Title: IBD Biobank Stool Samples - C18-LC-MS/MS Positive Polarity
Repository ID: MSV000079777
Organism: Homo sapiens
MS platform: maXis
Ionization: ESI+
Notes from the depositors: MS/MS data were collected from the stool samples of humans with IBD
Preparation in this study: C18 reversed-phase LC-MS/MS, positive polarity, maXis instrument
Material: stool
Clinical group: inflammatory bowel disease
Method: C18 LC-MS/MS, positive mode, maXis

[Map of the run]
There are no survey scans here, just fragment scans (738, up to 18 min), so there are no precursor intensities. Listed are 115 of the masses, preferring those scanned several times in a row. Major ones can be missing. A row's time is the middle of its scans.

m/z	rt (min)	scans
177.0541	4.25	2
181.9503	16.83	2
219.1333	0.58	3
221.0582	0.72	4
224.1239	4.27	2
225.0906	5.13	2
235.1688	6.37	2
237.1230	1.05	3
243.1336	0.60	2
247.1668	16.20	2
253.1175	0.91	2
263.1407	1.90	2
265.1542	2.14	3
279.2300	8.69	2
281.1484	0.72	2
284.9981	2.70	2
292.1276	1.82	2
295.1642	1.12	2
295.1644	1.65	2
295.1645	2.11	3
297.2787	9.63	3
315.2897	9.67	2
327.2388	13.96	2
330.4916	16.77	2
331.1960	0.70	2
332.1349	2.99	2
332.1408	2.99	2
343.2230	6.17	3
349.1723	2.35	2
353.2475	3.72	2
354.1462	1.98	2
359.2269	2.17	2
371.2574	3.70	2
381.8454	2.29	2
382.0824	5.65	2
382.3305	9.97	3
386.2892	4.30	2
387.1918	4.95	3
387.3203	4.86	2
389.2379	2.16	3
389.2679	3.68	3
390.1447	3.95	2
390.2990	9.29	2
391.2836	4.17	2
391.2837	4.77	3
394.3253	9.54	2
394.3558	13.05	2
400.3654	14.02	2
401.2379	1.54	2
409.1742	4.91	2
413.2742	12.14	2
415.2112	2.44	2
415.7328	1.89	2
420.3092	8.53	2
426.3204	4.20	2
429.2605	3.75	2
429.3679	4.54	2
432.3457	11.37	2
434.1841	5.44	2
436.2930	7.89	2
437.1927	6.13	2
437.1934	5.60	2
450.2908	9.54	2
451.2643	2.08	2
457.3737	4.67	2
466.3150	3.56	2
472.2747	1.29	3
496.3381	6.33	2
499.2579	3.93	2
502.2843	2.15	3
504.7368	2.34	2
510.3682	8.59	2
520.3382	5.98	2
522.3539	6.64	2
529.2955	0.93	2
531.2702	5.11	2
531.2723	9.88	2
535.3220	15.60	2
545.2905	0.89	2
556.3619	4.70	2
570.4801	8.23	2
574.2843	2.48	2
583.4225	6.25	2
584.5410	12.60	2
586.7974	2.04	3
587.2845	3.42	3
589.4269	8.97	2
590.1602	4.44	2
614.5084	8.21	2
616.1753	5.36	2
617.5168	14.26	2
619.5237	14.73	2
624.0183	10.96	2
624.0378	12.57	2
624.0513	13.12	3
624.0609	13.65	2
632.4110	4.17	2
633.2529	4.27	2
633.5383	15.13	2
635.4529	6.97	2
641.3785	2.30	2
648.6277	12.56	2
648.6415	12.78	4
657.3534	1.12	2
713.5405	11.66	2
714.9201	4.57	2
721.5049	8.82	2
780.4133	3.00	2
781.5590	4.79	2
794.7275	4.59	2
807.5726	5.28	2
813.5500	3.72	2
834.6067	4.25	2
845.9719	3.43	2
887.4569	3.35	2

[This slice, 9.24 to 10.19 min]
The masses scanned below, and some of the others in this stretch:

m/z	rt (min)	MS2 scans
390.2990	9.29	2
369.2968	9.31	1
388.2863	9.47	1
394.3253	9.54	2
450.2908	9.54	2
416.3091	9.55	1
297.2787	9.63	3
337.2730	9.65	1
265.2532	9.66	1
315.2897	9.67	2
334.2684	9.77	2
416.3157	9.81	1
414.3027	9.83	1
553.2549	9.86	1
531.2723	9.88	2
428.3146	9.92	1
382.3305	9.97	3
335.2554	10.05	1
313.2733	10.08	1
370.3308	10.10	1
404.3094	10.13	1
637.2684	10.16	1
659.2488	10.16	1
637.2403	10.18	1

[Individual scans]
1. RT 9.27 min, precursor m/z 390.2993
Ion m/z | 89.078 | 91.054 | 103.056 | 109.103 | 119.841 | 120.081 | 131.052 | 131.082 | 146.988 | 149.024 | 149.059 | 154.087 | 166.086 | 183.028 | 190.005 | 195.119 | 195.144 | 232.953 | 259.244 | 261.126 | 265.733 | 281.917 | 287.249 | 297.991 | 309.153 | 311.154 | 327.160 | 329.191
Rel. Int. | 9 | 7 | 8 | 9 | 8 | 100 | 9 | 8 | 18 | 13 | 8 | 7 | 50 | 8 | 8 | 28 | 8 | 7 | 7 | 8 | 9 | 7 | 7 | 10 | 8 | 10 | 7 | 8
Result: C24H40NO3+; most likely C24H39NO3 as [M+H]+. No structure assigned. (p = 0.76). Class: Carboxylic acids and derivatives.
Peaks: 91.054 C7H7+; 120.081 C8H10N+; 149.059 C9H9O2+; 166.086 C9H12NO2+

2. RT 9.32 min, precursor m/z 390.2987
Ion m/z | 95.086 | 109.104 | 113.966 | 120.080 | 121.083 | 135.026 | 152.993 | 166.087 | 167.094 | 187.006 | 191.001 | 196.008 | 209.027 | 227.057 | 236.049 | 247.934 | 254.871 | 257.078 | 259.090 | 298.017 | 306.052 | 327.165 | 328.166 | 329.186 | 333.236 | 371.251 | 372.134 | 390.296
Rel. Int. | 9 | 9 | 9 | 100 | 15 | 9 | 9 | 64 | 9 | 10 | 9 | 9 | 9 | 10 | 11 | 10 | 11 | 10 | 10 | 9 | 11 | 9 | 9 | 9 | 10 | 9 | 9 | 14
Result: C24H40NO3+; most likely C24H39NO3 as [M+H]+. No structure assigned.

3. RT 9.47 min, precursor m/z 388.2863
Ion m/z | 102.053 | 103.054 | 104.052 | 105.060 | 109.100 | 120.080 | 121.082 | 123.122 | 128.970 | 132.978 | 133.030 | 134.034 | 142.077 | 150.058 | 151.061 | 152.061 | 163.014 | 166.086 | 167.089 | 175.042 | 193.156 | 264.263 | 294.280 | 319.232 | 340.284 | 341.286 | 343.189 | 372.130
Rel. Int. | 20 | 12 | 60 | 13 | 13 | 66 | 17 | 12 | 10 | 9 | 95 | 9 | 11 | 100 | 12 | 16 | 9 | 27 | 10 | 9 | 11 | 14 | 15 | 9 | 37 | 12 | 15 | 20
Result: Likely Met-C16:0, CCCCCCCCCCCCCCCC(=O)NC(CCSC)C(=O)O or a close isomer (C21H41NO3S, [M+H]+). (p = 0.76).
Peaks: 103.054 C8H7+; 104.052 C4H10NS+; 109.100 C8H13+; 120.080 C8H10N+; 142.077 C11H10+•; 150.058 C5H12NO2S+; 166.086 C9H12NO2+; 175.042 C7H11O3S+; 294.280 C19H36NO+; 340.284 C20H38NO3+
Ranked candidates for C21H41NO3S [M+H]+: 0.47 Met-C16:0, CCCCCCCCCCCCCCCC(=O)NC(CCSC)C(=O)O; 0.53 not listed

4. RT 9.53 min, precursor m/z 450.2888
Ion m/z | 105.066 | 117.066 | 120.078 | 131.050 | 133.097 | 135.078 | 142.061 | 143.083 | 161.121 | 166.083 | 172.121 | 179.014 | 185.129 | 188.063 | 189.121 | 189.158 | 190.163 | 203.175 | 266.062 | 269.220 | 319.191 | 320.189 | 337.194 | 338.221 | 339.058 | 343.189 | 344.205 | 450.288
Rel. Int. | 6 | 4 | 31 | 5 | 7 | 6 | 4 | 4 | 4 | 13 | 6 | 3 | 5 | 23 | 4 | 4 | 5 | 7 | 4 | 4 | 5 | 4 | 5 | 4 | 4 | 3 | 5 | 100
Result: Fragments with one fitting formula: 133.097 C5H13N2O2+.

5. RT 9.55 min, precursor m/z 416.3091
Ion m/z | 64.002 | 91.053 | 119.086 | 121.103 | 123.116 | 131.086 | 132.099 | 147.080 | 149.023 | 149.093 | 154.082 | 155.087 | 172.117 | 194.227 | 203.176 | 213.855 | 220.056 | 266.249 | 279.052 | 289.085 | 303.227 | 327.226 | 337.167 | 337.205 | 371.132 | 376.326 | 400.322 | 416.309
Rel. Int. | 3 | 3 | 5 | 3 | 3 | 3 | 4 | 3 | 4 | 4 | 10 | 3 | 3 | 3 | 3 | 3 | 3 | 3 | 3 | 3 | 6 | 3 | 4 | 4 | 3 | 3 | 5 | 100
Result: Fragments with one fitting formula: 131.086 C10H11+.

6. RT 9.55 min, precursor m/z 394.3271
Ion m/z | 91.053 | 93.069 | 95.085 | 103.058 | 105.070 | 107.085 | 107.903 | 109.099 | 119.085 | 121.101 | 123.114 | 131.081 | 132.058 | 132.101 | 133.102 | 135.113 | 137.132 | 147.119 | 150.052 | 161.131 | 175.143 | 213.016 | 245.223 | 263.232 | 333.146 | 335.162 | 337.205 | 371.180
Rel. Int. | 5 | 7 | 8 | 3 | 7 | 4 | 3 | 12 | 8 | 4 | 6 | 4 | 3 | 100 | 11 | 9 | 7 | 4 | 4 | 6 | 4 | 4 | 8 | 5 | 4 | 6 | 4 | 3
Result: Fragments with one fitting formula: 161.131 C12H17+, 137.132 C10H17+, 119.085 C9H11+, 105.070 C8H9+, 95.085 C7H11+.

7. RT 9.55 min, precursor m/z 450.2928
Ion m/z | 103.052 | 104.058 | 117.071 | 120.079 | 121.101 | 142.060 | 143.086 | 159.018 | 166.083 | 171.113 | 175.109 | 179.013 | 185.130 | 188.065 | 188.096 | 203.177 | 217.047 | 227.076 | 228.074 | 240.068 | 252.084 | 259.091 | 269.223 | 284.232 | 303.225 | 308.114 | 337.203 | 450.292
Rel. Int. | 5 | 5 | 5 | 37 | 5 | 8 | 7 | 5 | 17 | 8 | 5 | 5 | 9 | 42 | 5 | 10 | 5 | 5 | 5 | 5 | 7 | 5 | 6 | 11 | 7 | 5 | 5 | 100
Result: Fragments with one fitting formula: 171.113 C8H15N2O2+, 143.086 C11H11+, 142.060 C5H8N3O2+, 121.101 C9H13+.

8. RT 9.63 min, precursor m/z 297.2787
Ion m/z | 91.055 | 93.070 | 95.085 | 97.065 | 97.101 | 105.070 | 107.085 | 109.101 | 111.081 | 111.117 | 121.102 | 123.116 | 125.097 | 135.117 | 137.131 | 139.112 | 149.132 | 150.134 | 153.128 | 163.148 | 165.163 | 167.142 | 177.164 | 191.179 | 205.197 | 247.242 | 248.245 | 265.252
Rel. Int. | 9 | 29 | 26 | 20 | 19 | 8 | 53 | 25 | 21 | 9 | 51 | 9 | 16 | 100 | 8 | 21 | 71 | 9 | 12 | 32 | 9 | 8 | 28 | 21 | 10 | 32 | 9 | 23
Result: Tentatively the lipid FA 18:1 methyl ester (C19H36O2, [M+H]+). (p = 0.57).
Peaks: 93.070 C7H9+; 95.085 C7H11+; 97.065 C6H9O+; 97.101 C7H13+; 105.070 C8H9+; 107.085 C8H11+; 109.101 C8H13+; 111.081 C7H11O+; 111.117 C8H15+; 121.102 C9H13+; 123.116 C9H15+; 135.117 C10H15+; 139.112 C9H15O+; 149.132 C11H17+; 153.128 C10H17O+; 163.148 C12H19+; 165.163 C12H21+; 167.142 C11H19O+; 247.242 C18H31+; 265.252 C18H33O+

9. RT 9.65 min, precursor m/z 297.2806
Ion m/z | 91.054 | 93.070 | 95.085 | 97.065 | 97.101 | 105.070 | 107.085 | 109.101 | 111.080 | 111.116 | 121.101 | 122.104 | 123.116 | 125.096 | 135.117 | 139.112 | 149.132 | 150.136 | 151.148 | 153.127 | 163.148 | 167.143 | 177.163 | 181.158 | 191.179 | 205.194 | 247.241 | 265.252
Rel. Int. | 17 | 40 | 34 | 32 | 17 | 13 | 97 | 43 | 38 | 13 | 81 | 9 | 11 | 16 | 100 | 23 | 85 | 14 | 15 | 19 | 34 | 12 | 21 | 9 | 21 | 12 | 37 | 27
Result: Fragments with one fitting formula: 111.080 C7H11O+, 109.101 C8H13+, 97.101 C7H13+, 97.065 C6H9O+, 95.085 C7H11+, 93.070 C7H9+, 91.054 C7H7+. Often a marker: 91.054 (benzyl or tropylium); isomers are possible.

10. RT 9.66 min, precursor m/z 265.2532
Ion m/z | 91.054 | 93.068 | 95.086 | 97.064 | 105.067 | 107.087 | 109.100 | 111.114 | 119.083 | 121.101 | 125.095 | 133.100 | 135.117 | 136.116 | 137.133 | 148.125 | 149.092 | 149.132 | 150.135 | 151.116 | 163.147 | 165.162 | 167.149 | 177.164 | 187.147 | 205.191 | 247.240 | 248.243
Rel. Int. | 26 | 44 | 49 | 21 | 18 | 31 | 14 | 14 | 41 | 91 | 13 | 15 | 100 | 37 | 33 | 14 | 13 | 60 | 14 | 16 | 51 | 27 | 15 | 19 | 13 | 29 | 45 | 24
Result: Ranked ion formulas (unconfirmed): C18H33O+, score 0.75. If C18H33O+: fragment formulas: 177.164 C13H21+, 163.147 C12H19+, 149.132 C11H17+, 135.117 C10H15+, 133.100 C10H13+, 125.095 C8H13O+, 121.101 C9H13+, 109.100 C8H13+, 97.064 C6H9O+, 95.086 C7H11+, 91.054 C7H7+.

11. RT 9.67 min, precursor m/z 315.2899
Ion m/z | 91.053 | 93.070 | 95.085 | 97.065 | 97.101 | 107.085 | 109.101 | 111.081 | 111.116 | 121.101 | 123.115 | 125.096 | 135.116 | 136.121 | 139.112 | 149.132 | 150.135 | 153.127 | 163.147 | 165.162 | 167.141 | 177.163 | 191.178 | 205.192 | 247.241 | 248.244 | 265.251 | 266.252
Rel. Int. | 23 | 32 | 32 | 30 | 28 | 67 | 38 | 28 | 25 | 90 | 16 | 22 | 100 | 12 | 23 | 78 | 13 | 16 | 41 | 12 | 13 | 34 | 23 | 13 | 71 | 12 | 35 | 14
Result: C19H39O3+; most likely C19H38O3 as [M+H]+. No structure assigned. (p = 0.99).
Peaks: 91.053 C7H7+; 93.070 C7H9+; 95.085 C7H11+; 97.065 C6H9O+; 97.101 C7H13+; 107.085 C8H11+; 109.101 C8H13+; 111.081 C7H11O+; 111.116 C8H15+; 121.101 C9H13+; 125.096 C8H13O+; 135.116 C10H15+; 139.112 C9H15O+; 149.132 C11H17+; 153.127 C10H17O+; 163.147 C12H19+; 165.162 C12H21+; 247.241 C18H31+; 265.251 C18H33O+

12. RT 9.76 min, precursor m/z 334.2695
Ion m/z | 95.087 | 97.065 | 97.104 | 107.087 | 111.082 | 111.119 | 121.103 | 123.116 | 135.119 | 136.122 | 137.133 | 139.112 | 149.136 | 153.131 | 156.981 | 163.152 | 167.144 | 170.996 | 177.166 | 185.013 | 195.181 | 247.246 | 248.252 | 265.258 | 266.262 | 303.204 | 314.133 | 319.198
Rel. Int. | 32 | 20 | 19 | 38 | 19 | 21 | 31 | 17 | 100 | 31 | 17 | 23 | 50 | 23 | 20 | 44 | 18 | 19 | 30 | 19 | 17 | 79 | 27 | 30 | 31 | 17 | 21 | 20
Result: Fragments with one fitting formula: 123.116 C9H15+, 97.065 C6H9O+.

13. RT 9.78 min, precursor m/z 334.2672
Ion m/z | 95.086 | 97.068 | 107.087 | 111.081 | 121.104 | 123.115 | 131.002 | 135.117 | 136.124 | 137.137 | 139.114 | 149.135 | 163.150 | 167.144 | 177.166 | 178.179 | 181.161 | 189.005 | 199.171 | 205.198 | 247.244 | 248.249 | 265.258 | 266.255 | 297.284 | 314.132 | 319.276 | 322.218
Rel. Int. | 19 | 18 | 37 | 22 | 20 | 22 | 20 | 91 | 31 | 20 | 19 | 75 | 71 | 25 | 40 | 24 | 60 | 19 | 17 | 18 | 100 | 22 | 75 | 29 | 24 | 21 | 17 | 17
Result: Fragments with one fitting formula: 111.081 C7H11O+.

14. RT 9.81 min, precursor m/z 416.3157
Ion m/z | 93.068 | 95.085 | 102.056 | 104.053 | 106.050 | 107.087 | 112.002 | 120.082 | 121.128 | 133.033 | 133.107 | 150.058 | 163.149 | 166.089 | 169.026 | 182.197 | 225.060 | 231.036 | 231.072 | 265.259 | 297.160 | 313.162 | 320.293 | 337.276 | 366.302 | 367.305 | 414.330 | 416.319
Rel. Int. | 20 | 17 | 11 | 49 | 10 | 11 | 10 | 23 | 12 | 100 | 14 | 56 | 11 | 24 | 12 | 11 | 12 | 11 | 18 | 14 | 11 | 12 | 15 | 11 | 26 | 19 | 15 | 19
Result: Best ion formula, uncertain: C26H42NO3+. Much of the strong signal is not assigned to this ion.

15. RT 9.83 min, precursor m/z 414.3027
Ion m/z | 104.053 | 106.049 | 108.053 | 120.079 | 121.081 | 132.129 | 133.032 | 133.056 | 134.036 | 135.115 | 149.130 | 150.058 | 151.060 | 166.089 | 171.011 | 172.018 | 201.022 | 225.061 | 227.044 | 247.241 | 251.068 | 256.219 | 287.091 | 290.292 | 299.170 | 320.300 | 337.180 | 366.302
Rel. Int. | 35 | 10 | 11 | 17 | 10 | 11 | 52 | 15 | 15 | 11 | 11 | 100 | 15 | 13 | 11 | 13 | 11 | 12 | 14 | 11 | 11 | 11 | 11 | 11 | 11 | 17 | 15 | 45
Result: Likely the lipid FA 18:1 amide of methionine (C23H43NO3S, [M+H]+).

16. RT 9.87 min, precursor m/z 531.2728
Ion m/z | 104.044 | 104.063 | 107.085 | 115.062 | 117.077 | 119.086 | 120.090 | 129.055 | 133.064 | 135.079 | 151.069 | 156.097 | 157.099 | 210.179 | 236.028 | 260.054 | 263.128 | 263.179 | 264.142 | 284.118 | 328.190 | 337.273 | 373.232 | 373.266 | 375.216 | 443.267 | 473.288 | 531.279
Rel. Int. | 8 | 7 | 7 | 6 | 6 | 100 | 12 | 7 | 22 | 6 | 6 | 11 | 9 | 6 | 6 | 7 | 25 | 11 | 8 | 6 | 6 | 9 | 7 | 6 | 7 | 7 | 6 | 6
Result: Fragments with one fitting formula: 119.086 C9H11+, 107.085 C8H11+.

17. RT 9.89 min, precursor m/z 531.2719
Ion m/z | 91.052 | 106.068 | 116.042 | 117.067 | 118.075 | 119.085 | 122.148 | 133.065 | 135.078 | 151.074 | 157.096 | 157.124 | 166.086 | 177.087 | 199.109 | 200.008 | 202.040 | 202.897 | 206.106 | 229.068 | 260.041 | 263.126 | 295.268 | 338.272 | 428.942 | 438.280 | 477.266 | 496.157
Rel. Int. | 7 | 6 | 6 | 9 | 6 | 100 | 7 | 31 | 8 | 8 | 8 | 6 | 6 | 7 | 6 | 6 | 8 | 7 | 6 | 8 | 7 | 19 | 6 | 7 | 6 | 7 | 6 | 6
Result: Fragments with one fitting formula: 166.086 C9H12NO2+, 119.085 C9H11+.

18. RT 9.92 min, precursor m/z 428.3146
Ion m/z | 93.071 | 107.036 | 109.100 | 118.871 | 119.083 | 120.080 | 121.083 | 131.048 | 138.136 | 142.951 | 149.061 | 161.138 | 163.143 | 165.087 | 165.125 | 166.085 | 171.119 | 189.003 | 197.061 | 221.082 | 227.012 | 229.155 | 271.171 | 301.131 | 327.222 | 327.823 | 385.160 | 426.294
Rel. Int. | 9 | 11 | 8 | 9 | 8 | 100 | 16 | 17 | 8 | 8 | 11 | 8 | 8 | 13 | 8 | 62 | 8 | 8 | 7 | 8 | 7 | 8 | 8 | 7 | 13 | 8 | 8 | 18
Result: Tentatively the lipid FA 18:2 amide of phenylalanine (C27H41NO3, [M+H]+). (p = 0.50).
Peaks: 107.036 C6H5NO+•; 109.100 C8H13+; 120.080 C8H10N+; 131.048 C9H7O+; 166.085 C9H12NO2+

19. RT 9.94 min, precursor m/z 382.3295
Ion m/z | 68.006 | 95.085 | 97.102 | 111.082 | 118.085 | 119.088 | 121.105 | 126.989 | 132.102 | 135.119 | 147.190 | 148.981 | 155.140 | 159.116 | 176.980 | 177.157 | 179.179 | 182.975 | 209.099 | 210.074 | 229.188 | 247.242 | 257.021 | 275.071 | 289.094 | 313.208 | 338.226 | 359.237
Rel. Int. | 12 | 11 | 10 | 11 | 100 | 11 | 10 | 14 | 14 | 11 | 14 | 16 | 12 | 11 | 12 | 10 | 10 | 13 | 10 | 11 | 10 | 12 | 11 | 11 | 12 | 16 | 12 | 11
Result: Best ion formula, uncertain: C23H44NO3+. Much of the strong signal is not assigned to this ion.

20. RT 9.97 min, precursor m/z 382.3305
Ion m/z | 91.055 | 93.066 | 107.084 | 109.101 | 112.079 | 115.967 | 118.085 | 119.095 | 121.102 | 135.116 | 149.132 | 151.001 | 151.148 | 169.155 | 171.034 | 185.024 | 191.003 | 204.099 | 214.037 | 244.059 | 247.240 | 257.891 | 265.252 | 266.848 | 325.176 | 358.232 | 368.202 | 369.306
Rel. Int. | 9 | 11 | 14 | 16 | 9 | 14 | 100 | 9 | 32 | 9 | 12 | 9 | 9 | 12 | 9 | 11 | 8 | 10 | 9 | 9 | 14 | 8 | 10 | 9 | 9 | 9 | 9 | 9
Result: Composition C23H44NO3+; not identified further. (p = 0.95).
Peaks: 91.055 C7H7+; 109.101 C8H13+; 118.085 C5H12NO2+; 135.116 C10H15+; 149.132 C11H17+; 151.148 C11H19+; 247.240 C18H31+; 265.252 C18H33O+

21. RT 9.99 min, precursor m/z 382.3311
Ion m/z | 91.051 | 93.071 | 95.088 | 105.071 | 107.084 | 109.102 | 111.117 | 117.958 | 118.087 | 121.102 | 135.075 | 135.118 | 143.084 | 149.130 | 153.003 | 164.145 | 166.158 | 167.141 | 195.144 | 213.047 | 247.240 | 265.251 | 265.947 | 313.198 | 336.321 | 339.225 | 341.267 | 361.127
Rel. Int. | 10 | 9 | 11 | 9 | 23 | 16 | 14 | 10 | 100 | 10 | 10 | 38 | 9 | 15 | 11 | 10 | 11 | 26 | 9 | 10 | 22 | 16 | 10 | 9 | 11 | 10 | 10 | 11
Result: Composition C23H44NO3+; not identified further.

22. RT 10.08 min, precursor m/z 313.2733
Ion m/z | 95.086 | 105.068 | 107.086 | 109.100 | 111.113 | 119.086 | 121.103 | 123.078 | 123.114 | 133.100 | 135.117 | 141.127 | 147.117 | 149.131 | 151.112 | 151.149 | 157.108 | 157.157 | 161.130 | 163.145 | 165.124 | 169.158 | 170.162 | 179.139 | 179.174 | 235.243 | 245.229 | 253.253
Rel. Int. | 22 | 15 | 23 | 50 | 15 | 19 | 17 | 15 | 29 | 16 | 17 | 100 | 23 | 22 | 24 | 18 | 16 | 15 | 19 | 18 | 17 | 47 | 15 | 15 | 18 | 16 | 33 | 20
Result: Precursor loses C2H4O2 to 253.253. Fragments with one fitting formula: 169.158 C11H21O+, 107.086 C8H11+, 95.086 C7H11+.

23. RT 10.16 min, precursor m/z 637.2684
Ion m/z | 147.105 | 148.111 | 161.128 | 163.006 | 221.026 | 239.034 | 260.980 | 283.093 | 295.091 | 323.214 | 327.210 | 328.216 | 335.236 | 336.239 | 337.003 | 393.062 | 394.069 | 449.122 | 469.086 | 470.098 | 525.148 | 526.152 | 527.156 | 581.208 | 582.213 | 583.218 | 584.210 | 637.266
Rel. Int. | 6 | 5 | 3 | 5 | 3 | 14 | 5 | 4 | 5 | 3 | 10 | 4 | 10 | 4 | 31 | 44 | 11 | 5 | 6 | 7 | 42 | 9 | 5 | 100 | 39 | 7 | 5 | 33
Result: Precursor loses C4H8 to 581.208. Fragments with one fitting formula: 148.111 C10H14N+.

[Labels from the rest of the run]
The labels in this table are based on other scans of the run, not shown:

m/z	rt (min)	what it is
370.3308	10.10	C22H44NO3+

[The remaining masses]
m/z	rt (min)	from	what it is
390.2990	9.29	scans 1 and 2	probably C24H39NO3 [M+H]+
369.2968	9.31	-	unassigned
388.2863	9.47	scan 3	likely Met-C16:0 or an isomer, C21H41NO3S [M+H]+
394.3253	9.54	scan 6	unassigned
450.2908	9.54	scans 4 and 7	unassigned
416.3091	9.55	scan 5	unassigned
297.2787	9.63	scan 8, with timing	tentatively FA 18:1 methyl ester, C19H36O2 [M+H]+, though it may just be [M+H-H2O]+ of the molecule that gives 315.2897 (C19H38O3)
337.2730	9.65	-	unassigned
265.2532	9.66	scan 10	unassigned
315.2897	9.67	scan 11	probably C19H38O3 [M+H]+
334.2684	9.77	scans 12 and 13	unassigned
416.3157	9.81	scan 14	tentatively C26H42NO3+ (the spectrum may be mixed)
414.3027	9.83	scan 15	likely FA 18:1 amide of methionine, C23H43NO3S [M+H]+
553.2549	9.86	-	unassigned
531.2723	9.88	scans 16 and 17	unassigned
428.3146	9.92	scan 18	tentatively FA 18:2 amide of phenylalanine, C27H41NO3 [M+H]+
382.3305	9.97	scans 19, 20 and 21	tentatively C23H44NO3+ (the spectrum may be mixed)
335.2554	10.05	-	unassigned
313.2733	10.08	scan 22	unassigned
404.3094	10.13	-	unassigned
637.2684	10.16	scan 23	unassigned
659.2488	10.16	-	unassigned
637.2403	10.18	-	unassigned